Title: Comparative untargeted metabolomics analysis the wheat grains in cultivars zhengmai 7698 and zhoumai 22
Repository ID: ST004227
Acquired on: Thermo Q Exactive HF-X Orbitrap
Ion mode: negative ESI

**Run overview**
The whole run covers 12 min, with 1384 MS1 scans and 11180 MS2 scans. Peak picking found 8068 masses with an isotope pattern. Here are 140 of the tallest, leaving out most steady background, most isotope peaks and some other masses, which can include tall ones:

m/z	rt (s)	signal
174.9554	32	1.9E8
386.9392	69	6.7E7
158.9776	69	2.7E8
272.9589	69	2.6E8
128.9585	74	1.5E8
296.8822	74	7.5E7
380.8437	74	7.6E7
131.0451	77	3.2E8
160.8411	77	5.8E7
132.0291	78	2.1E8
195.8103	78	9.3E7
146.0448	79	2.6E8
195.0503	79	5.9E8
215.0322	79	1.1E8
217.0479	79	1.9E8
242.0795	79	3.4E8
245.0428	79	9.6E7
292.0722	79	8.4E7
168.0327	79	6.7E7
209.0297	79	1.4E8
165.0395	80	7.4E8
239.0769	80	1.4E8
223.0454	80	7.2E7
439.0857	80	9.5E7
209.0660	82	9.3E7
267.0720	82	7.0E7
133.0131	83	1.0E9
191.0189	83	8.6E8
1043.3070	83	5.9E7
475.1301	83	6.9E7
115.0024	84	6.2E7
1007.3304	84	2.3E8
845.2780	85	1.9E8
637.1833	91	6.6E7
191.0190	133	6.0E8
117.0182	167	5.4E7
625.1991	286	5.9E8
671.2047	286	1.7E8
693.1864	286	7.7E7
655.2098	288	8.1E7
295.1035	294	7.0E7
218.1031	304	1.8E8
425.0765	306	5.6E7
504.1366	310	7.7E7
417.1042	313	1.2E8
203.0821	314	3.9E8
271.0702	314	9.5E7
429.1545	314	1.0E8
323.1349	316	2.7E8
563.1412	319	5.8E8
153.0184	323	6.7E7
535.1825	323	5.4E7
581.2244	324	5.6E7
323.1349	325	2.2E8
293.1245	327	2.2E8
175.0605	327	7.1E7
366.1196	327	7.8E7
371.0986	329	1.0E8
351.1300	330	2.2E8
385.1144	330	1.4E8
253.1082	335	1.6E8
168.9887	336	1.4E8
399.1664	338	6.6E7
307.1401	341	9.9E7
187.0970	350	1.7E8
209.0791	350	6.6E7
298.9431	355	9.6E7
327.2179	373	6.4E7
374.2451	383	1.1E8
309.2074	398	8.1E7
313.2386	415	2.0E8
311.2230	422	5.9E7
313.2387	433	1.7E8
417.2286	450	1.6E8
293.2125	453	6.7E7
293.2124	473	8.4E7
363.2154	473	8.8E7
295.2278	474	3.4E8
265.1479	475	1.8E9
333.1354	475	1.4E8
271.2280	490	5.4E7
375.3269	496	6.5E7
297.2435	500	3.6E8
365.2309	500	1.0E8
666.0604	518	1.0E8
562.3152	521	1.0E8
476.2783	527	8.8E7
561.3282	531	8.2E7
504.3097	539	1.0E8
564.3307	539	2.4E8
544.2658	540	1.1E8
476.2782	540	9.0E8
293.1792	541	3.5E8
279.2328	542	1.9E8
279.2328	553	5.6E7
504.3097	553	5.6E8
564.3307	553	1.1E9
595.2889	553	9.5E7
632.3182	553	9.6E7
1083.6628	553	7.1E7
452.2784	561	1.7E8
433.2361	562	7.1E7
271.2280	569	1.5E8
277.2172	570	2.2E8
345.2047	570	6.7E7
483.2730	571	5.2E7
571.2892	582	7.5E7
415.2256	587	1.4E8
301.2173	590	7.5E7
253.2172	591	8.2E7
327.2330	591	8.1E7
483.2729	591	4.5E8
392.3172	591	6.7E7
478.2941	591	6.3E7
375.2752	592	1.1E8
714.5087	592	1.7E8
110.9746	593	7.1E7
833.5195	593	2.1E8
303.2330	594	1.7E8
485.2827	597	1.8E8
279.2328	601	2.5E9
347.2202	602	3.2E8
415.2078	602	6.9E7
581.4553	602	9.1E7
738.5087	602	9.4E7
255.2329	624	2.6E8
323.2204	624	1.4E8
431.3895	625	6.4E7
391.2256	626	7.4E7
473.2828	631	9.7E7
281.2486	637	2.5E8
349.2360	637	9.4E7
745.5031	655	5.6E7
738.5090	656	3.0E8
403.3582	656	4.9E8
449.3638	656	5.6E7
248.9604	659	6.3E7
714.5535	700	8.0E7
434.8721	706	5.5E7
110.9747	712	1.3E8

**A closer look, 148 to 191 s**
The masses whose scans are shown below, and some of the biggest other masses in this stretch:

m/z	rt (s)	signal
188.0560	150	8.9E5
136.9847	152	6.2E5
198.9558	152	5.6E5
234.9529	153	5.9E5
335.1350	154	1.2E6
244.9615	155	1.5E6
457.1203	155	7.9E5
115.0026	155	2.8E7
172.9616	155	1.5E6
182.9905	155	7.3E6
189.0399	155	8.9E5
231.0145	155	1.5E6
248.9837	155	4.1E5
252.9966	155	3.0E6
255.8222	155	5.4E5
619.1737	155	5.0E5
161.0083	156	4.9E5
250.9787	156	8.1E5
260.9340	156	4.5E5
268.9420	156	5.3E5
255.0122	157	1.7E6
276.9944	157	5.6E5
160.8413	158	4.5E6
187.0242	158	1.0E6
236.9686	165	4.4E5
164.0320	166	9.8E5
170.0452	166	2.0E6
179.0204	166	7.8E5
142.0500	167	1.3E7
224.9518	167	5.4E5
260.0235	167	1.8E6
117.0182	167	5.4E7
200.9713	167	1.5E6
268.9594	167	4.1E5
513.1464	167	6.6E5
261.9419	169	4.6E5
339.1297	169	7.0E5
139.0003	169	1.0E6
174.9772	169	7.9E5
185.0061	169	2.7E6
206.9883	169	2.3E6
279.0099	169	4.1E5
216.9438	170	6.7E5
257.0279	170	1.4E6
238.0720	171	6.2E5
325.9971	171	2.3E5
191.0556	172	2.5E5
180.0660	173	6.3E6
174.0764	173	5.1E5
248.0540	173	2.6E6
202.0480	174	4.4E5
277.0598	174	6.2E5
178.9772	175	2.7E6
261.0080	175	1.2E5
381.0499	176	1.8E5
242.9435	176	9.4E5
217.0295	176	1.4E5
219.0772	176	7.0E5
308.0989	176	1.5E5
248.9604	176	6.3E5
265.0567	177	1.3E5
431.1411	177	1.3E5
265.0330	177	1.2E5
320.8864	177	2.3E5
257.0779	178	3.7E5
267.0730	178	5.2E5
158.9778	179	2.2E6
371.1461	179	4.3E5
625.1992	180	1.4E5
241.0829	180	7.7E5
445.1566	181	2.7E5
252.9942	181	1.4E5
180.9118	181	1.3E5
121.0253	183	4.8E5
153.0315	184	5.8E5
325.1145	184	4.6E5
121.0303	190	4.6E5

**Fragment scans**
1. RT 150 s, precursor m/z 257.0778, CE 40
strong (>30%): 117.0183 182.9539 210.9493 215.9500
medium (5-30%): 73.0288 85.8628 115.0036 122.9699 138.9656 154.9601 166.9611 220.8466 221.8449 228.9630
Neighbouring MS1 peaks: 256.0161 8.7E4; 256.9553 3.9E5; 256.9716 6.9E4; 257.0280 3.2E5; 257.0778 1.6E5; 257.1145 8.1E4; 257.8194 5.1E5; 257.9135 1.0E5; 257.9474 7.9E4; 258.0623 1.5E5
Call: Reads as inorganic or metal-containing ion. This scan alone may not settle the call. Estimated probability 0.78. The spectrum may be mixed.

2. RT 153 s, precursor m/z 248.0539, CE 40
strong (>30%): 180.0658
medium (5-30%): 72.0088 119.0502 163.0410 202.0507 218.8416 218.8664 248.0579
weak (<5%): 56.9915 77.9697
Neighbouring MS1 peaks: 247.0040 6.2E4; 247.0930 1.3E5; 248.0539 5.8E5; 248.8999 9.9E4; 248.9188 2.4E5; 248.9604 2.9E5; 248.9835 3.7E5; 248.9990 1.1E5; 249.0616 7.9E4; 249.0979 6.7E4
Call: Ion formula C10H11NNaO5-; adduct and structure open. This ion alone may not settle the call. Estimated probability 0.91.
Fragment ions:
- 72.0088 = C2H2NO2-
- 119.0502 = C8H7O-
- 180.0658 = C9H10NO3- (loss of CHNaO2)

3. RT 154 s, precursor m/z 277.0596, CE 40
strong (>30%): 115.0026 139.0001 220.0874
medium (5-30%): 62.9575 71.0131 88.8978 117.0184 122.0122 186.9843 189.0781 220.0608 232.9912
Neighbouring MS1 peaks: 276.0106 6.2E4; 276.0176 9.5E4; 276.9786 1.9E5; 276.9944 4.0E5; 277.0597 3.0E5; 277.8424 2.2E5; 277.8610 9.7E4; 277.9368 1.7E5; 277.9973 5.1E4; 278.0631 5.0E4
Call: Formula: undetermined. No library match. The spectrum may be mixed.

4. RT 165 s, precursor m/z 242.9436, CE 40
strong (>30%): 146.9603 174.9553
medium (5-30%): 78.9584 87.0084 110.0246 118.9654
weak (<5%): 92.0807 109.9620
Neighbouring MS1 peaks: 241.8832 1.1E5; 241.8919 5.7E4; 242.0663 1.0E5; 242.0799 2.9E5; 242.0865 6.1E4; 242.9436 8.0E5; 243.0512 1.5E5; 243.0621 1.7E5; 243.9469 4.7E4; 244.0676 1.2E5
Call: Formula: undetermined. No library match.

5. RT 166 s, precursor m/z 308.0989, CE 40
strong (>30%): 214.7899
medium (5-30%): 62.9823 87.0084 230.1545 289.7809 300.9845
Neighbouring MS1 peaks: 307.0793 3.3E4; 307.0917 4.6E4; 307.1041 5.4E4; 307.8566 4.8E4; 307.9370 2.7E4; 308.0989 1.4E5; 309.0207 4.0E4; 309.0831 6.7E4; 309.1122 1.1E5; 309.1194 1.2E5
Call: Tentative composition C11H18NO9-. This scan alone may not settle the call. Much of the strong signal is not assigned to this ion.

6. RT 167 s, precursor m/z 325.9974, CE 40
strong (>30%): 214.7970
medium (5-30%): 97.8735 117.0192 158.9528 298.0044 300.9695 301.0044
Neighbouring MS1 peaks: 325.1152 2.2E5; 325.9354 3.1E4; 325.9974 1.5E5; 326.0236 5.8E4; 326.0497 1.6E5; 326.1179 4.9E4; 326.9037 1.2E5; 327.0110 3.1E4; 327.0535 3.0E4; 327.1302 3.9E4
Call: Reads as inorganic or metal-containing ion. Estimated probability 0.65. The spectrum may be mixed.

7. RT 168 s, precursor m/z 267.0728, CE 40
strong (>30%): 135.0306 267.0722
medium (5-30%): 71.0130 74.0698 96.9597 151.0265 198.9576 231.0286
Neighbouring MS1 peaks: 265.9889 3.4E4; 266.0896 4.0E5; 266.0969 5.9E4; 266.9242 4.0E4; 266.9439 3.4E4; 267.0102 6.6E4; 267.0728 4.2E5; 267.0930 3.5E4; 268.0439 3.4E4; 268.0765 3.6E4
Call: Tentative composition C10H11N4O5-. Estimated probability 0.62.
Fragment ions:
- 71.0130 = C3H3O2-
- 135.0306 = C5H3N4O-
- 151.0265 = C7H5NO3-•
- 267.0722 = C10H11N4O5- (precursor)

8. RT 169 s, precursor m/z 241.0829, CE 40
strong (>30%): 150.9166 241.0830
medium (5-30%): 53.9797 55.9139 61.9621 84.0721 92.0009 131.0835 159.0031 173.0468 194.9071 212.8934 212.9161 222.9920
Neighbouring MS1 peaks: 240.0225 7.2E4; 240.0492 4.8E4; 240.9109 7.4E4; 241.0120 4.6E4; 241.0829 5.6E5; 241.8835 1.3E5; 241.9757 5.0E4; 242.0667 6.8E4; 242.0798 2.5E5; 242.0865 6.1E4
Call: Reads as inorganic or metal-containing ion. This scan alone may not settle the call. Estimated probability 0.78.

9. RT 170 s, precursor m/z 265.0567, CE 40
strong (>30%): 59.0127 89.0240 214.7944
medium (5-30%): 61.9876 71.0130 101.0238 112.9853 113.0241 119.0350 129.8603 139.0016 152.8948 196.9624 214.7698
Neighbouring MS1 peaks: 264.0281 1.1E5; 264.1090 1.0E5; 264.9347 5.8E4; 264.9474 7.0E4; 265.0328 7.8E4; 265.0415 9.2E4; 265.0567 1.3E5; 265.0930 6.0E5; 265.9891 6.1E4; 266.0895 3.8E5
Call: Ion formula C9H13O9-; adduct and structure open. This scan alone may not settle the call. The spectrum may be mixed.

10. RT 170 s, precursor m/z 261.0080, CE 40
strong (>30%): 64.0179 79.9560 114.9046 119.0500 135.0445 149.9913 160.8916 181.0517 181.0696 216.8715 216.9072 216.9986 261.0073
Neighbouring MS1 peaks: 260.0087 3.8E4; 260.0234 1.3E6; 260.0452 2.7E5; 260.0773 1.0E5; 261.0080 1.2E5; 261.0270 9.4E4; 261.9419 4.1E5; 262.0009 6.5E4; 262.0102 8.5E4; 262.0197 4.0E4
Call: Reads as inorganic or metal-containing ion. This scan alone may not settle the call. Estimated probability 0.78. The spectrum may be mixed.

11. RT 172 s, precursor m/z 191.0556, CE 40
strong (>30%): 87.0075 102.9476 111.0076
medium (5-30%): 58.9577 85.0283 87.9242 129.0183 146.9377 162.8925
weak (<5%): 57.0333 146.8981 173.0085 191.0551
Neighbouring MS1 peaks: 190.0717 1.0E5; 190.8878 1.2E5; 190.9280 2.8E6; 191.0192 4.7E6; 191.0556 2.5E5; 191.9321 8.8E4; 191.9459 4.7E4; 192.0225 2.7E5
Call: Ion formula C7H11O6-; adduct and structure open. Estimated probability 1.00.
Fragment ions:
- 57.0333 = C3H5O-
- 85.0283 = C4H5O2-
- 87.0075 = C3H3O3-
- 111.0076 = C5H3O3-
- 129.0183 = C5H5O4- (loss of C2H6O2)
- 191.0551 = C7H11O6- (precursor)

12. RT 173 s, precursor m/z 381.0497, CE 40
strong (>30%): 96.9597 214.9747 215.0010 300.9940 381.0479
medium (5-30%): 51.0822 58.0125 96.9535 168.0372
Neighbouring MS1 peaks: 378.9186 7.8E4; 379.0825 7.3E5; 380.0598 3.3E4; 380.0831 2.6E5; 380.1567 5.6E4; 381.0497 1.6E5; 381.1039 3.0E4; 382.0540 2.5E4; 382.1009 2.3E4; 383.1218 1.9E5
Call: Reads as inorganic or metal-containing ion. This scan alone may not settle the call. Estimated probability 0.78.

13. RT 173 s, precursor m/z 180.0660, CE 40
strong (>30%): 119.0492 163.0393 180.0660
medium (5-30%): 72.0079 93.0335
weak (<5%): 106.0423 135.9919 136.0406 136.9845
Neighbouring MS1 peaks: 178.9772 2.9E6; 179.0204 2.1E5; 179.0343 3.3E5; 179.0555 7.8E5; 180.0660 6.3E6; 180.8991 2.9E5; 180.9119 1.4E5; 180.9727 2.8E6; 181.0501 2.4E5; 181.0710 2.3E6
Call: Neutral formula C9H11NO3 ([M-H]-); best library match Tyrosine, SMILES NC(Cc1ccc(O)cc1)C(=O)O. The isomer 3-Hydroxyphenylalanine (NC(Cc1cccc(O)c1)C(=O)O) fits about as well.
Fragment ions:
- 72.0079 = C2H2NO2-
- 93.0335 = C6H5O- (loss of C3H5NO2)
- 119.0492 = C8H7O- (loss of CH3NO2)
- 163.0393 = C9H7O3- (loss of NH3)
- 180.0660 = C9H10NO3- (precursor)

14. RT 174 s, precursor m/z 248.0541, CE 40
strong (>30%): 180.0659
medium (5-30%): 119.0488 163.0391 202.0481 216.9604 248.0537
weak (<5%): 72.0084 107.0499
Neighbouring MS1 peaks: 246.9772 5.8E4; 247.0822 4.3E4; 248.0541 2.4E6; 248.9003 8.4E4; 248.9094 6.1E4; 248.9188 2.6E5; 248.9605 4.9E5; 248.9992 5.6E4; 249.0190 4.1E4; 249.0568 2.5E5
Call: Appears at about the same time as scan 13, and together they fit one molecule, C9H11NO3, as [M-H]- there and [M-H+HCOONa]- here. That would make the ion C10H11NNaO5-.
Fragment ions:
- 72.0084 = C2H2NO2-
- 107.0499 = C7H7O-
- 119.0488 = C8H7O-
- 163.0391 = C9H7O3- (loss of CH4NNaO2)
- 180.0659 = C9H10NO3- (loss of CHNaO2)
- 202.0481 = C9H9NNaO3- (loss of CH2O2)
- 248.0537 = C10H11NNaO5- (precursor)

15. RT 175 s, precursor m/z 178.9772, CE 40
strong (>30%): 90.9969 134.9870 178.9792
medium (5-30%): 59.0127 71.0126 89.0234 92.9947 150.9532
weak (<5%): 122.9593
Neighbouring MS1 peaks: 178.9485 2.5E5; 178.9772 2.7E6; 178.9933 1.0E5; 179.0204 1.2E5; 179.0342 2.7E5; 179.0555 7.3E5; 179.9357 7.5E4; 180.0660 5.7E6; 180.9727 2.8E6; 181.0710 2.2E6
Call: Neutral losses: CO2 to 134.9870. Formula: undetermined. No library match.

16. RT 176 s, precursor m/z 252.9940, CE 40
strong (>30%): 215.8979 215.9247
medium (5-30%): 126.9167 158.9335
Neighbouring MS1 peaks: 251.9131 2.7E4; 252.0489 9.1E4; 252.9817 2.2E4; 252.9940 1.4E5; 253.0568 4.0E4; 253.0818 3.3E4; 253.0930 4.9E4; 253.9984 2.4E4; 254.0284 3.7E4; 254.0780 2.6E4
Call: Reads as inorganic or metal-containing ion. Estimated probability 0.65. The spectrum may be mixed.

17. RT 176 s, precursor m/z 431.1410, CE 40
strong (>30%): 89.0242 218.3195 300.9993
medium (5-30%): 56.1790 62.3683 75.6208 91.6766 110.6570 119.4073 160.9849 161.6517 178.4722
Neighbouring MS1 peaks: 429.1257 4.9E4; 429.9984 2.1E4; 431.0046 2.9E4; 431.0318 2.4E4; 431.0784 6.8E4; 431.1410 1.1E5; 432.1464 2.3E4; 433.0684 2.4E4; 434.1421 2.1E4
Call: Tentative composition C15H27O14-. This scan alone may not settle the call. Much of the strong signal is not assigned to this ion. The spectrum may be mixed.

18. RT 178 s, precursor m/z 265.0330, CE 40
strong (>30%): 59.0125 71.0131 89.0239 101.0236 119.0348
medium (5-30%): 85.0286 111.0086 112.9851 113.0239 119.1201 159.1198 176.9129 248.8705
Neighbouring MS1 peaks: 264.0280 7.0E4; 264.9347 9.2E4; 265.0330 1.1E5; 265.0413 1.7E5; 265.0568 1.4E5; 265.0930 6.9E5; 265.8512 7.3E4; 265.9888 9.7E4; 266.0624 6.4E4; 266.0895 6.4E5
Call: Formula: undetermined. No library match. The spectrum may be mixed.

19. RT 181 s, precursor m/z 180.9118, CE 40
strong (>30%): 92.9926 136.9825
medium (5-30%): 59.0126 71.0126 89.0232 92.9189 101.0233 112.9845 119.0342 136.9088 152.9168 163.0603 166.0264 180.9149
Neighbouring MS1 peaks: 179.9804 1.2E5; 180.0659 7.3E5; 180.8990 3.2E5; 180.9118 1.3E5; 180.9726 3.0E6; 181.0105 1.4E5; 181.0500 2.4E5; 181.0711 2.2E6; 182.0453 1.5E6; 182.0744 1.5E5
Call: Formula: undetermined. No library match. The spectrum may be mixed.

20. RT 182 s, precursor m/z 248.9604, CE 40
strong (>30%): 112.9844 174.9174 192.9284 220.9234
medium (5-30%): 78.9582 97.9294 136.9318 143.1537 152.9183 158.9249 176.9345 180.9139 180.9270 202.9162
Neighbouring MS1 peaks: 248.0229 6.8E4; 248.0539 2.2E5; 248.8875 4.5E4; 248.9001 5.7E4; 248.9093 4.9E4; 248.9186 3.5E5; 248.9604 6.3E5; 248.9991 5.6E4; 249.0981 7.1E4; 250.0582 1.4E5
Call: Reads as inorganic or metal-containing ion. Estimated probability 0.80. The spectrum may be mixed.

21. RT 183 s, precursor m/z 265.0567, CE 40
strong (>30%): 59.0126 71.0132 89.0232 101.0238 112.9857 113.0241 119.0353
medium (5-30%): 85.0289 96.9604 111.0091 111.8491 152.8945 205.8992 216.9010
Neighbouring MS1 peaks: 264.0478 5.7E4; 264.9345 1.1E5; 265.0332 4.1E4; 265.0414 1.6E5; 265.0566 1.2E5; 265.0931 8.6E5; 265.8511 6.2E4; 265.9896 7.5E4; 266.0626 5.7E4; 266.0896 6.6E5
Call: Neutral losses: C6H8O6 to 89.0232. Formula: undetermined. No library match. The spectrum may be mixed.

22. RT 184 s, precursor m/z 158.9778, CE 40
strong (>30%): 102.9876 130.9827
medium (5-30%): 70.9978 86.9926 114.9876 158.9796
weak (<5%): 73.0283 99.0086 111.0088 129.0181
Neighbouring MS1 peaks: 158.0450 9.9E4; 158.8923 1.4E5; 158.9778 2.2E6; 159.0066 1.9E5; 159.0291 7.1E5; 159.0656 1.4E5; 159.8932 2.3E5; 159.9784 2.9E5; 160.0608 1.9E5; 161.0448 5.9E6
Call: Reads as magnesium adduct ion (MgC3H3O6-). Estimated probability 0.86.

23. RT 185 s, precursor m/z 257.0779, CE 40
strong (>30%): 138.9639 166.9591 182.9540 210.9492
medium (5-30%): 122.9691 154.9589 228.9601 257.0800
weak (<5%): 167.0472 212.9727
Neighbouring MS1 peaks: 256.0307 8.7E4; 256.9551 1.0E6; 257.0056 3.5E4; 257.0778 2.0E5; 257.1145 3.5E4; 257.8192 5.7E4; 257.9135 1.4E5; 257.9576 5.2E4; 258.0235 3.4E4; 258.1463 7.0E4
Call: Reads as inorganic or metal-containing ion. Estimated probability 0.80. The spectrum may be mixed.

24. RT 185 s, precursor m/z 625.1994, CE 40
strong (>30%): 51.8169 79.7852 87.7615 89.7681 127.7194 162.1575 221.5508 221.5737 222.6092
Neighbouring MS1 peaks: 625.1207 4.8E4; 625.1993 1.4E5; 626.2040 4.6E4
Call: Tentative composition C25H37O18-. This scan alone may not settle the call. Much of the strong signal is not assigned to this ion.

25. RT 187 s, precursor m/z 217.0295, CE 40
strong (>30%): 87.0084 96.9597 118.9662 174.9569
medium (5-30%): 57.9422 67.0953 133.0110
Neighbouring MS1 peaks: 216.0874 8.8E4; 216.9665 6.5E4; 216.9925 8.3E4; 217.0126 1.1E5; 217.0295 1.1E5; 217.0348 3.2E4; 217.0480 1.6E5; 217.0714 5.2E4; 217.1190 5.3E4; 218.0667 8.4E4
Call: Reads as inorganic or metal-containing ion. Estimated probability 0.65. The spectrum may be mixed.

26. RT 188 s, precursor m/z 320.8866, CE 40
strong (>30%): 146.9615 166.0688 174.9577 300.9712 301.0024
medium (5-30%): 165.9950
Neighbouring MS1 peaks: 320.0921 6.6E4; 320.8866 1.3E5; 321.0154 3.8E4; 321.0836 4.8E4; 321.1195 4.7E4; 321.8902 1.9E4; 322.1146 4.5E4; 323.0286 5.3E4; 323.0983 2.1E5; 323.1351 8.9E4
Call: Reads as inorganic or metal-containing ion. Estimated probability 0.80.

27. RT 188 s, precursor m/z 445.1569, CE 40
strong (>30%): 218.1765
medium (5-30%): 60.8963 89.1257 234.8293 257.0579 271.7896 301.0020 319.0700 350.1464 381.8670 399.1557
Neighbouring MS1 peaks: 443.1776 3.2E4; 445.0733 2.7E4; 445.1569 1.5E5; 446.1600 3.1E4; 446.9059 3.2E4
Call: Tentative composition C16H29O14-. This scan alone may not settle the call. Much of the strong signal is not assigned to this ion.

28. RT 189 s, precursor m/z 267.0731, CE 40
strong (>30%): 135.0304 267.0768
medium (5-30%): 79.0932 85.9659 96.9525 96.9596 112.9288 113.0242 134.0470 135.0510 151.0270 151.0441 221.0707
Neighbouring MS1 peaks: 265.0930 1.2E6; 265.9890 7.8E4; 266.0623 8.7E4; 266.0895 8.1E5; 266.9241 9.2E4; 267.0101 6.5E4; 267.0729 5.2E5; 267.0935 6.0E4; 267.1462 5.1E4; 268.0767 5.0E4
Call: Neutral losses: C5H8O4 to 135.0304. Candidate ion formulas, none certain: C10H11N4O5-, score 0.72; C10H19O4S2-, score 0.18. Under C10H11N4O5-: assigned product ions: 135.0304 C5H3N4O-, 113.0242 C5H5O3-. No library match.

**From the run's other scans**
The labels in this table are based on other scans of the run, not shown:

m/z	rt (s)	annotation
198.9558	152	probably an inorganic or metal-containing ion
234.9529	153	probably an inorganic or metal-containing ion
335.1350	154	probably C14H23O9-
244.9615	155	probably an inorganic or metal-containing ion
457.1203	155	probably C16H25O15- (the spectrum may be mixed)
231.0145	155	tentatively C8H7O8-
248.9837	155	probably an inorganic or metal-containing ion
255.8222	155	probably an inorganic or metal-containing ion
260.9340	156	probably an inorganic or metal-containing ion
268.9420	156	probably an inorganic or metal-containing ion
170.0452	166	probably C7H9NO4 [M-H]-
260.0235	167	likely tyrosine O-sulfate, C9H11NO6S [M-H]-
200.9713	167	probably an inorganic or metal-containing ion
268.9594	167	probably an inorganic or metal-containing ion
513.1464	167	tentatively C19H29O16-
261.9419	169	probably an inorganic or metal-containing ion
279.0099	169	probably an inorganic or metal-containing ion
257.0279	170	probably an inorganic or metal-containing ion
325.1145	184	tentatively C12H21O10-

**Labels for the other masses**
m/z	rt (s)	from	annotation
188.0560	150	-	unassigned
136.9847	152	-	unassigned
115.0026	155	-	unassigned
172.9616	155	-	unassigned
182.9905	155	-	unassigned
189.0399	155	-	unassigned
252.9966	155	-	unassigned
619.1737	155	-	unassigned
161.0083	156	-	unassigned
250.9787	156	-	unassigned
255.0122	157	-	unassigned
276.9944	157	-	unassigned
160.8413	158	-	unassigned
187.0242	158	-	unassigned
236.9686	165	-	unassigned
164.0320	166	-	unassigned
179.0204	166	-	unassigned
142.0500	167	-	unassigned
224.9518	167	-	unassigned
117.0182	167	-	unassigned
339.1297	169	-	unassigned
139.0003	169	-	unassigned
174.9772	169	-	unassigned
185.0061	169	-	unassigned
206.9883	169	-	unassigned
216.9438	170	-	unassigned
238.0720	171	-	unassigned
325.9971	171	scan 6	probably an inorganic or metal-containing ion
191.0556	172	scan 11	C7H11O6-
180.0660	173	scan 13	putatively Tyrosine or an isomer, C9H11NO3 [M-H]-
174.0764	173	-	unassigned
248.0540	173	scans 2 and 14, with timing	probably [M-H+HCOONa]- of the molecule that gives 180.0660 (putatively Tyrosine or an isomer)
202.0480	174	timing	probably [M+Na-2H]- of the molecule that gives 180.0660 (putatively Tyrosine or an isomer)
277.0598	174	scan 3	unassigned
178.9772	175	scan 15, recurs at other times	unassigned (perhaps background, or a peak's tail)
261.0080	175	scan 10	probably an inorganic or metal-containing ion
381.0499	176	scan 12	probably an inorganic or metal-containing ion
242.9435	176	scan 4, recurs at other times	unassigned (perhaps background, or a peak's tail)
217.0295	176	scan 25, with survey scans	probably an isotope peak of 215.0324
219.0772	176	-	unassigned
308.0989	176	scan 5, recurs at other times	tentatively C11H18NO9- (the spectrum may be mixed) (perhaps background, or a peak's tail)
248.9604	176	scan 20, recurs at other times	probably an inorganic or metal-containing ion (perhaps background, or a peak's tail)
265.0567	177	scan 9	probably C9H13O9- (the spectrum may be mixed)
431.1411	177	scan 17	tentatively C15H27O14- (the spectrum may be mixed)
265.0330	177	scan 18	unassigned
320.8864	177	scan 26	probably an inorganic or metal-containing ion
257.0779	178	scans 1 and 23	probably an inorganic or metal-containing ion
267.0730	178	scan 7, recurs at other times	tentatively C10H11N4O5- (perhaps background, or a peak's tail)
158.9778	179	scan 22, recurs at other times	probably a magnesium adduct ion (perhaps background, or a peak's tail)
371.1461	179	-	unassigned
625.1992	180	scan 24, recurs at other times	tentatively C25H37O18- (the spectrum may be mixed) (perhaps background, or a peak's tail)
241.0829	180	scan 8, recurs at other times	probably an inorganic or metal-containing ion (perhaps background, or a peak's tail)
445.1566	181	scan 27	tentatively C16H29O14- (the spectrum may be mixed)
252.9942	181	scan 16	probably an inorganic or metal-containing ion
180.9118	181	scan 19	unassigned
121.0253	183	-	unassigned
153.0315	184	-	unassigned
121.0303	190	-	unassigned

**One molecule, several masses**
- At 173 s, 3 masses probably come from one molecule, putatively Tyrosine or an isomer (C9H11NO3): 180.0660 [M-H]-, 202.0480 [M+Na-2H]- and 248.0540 [M-H+HCOONa]-.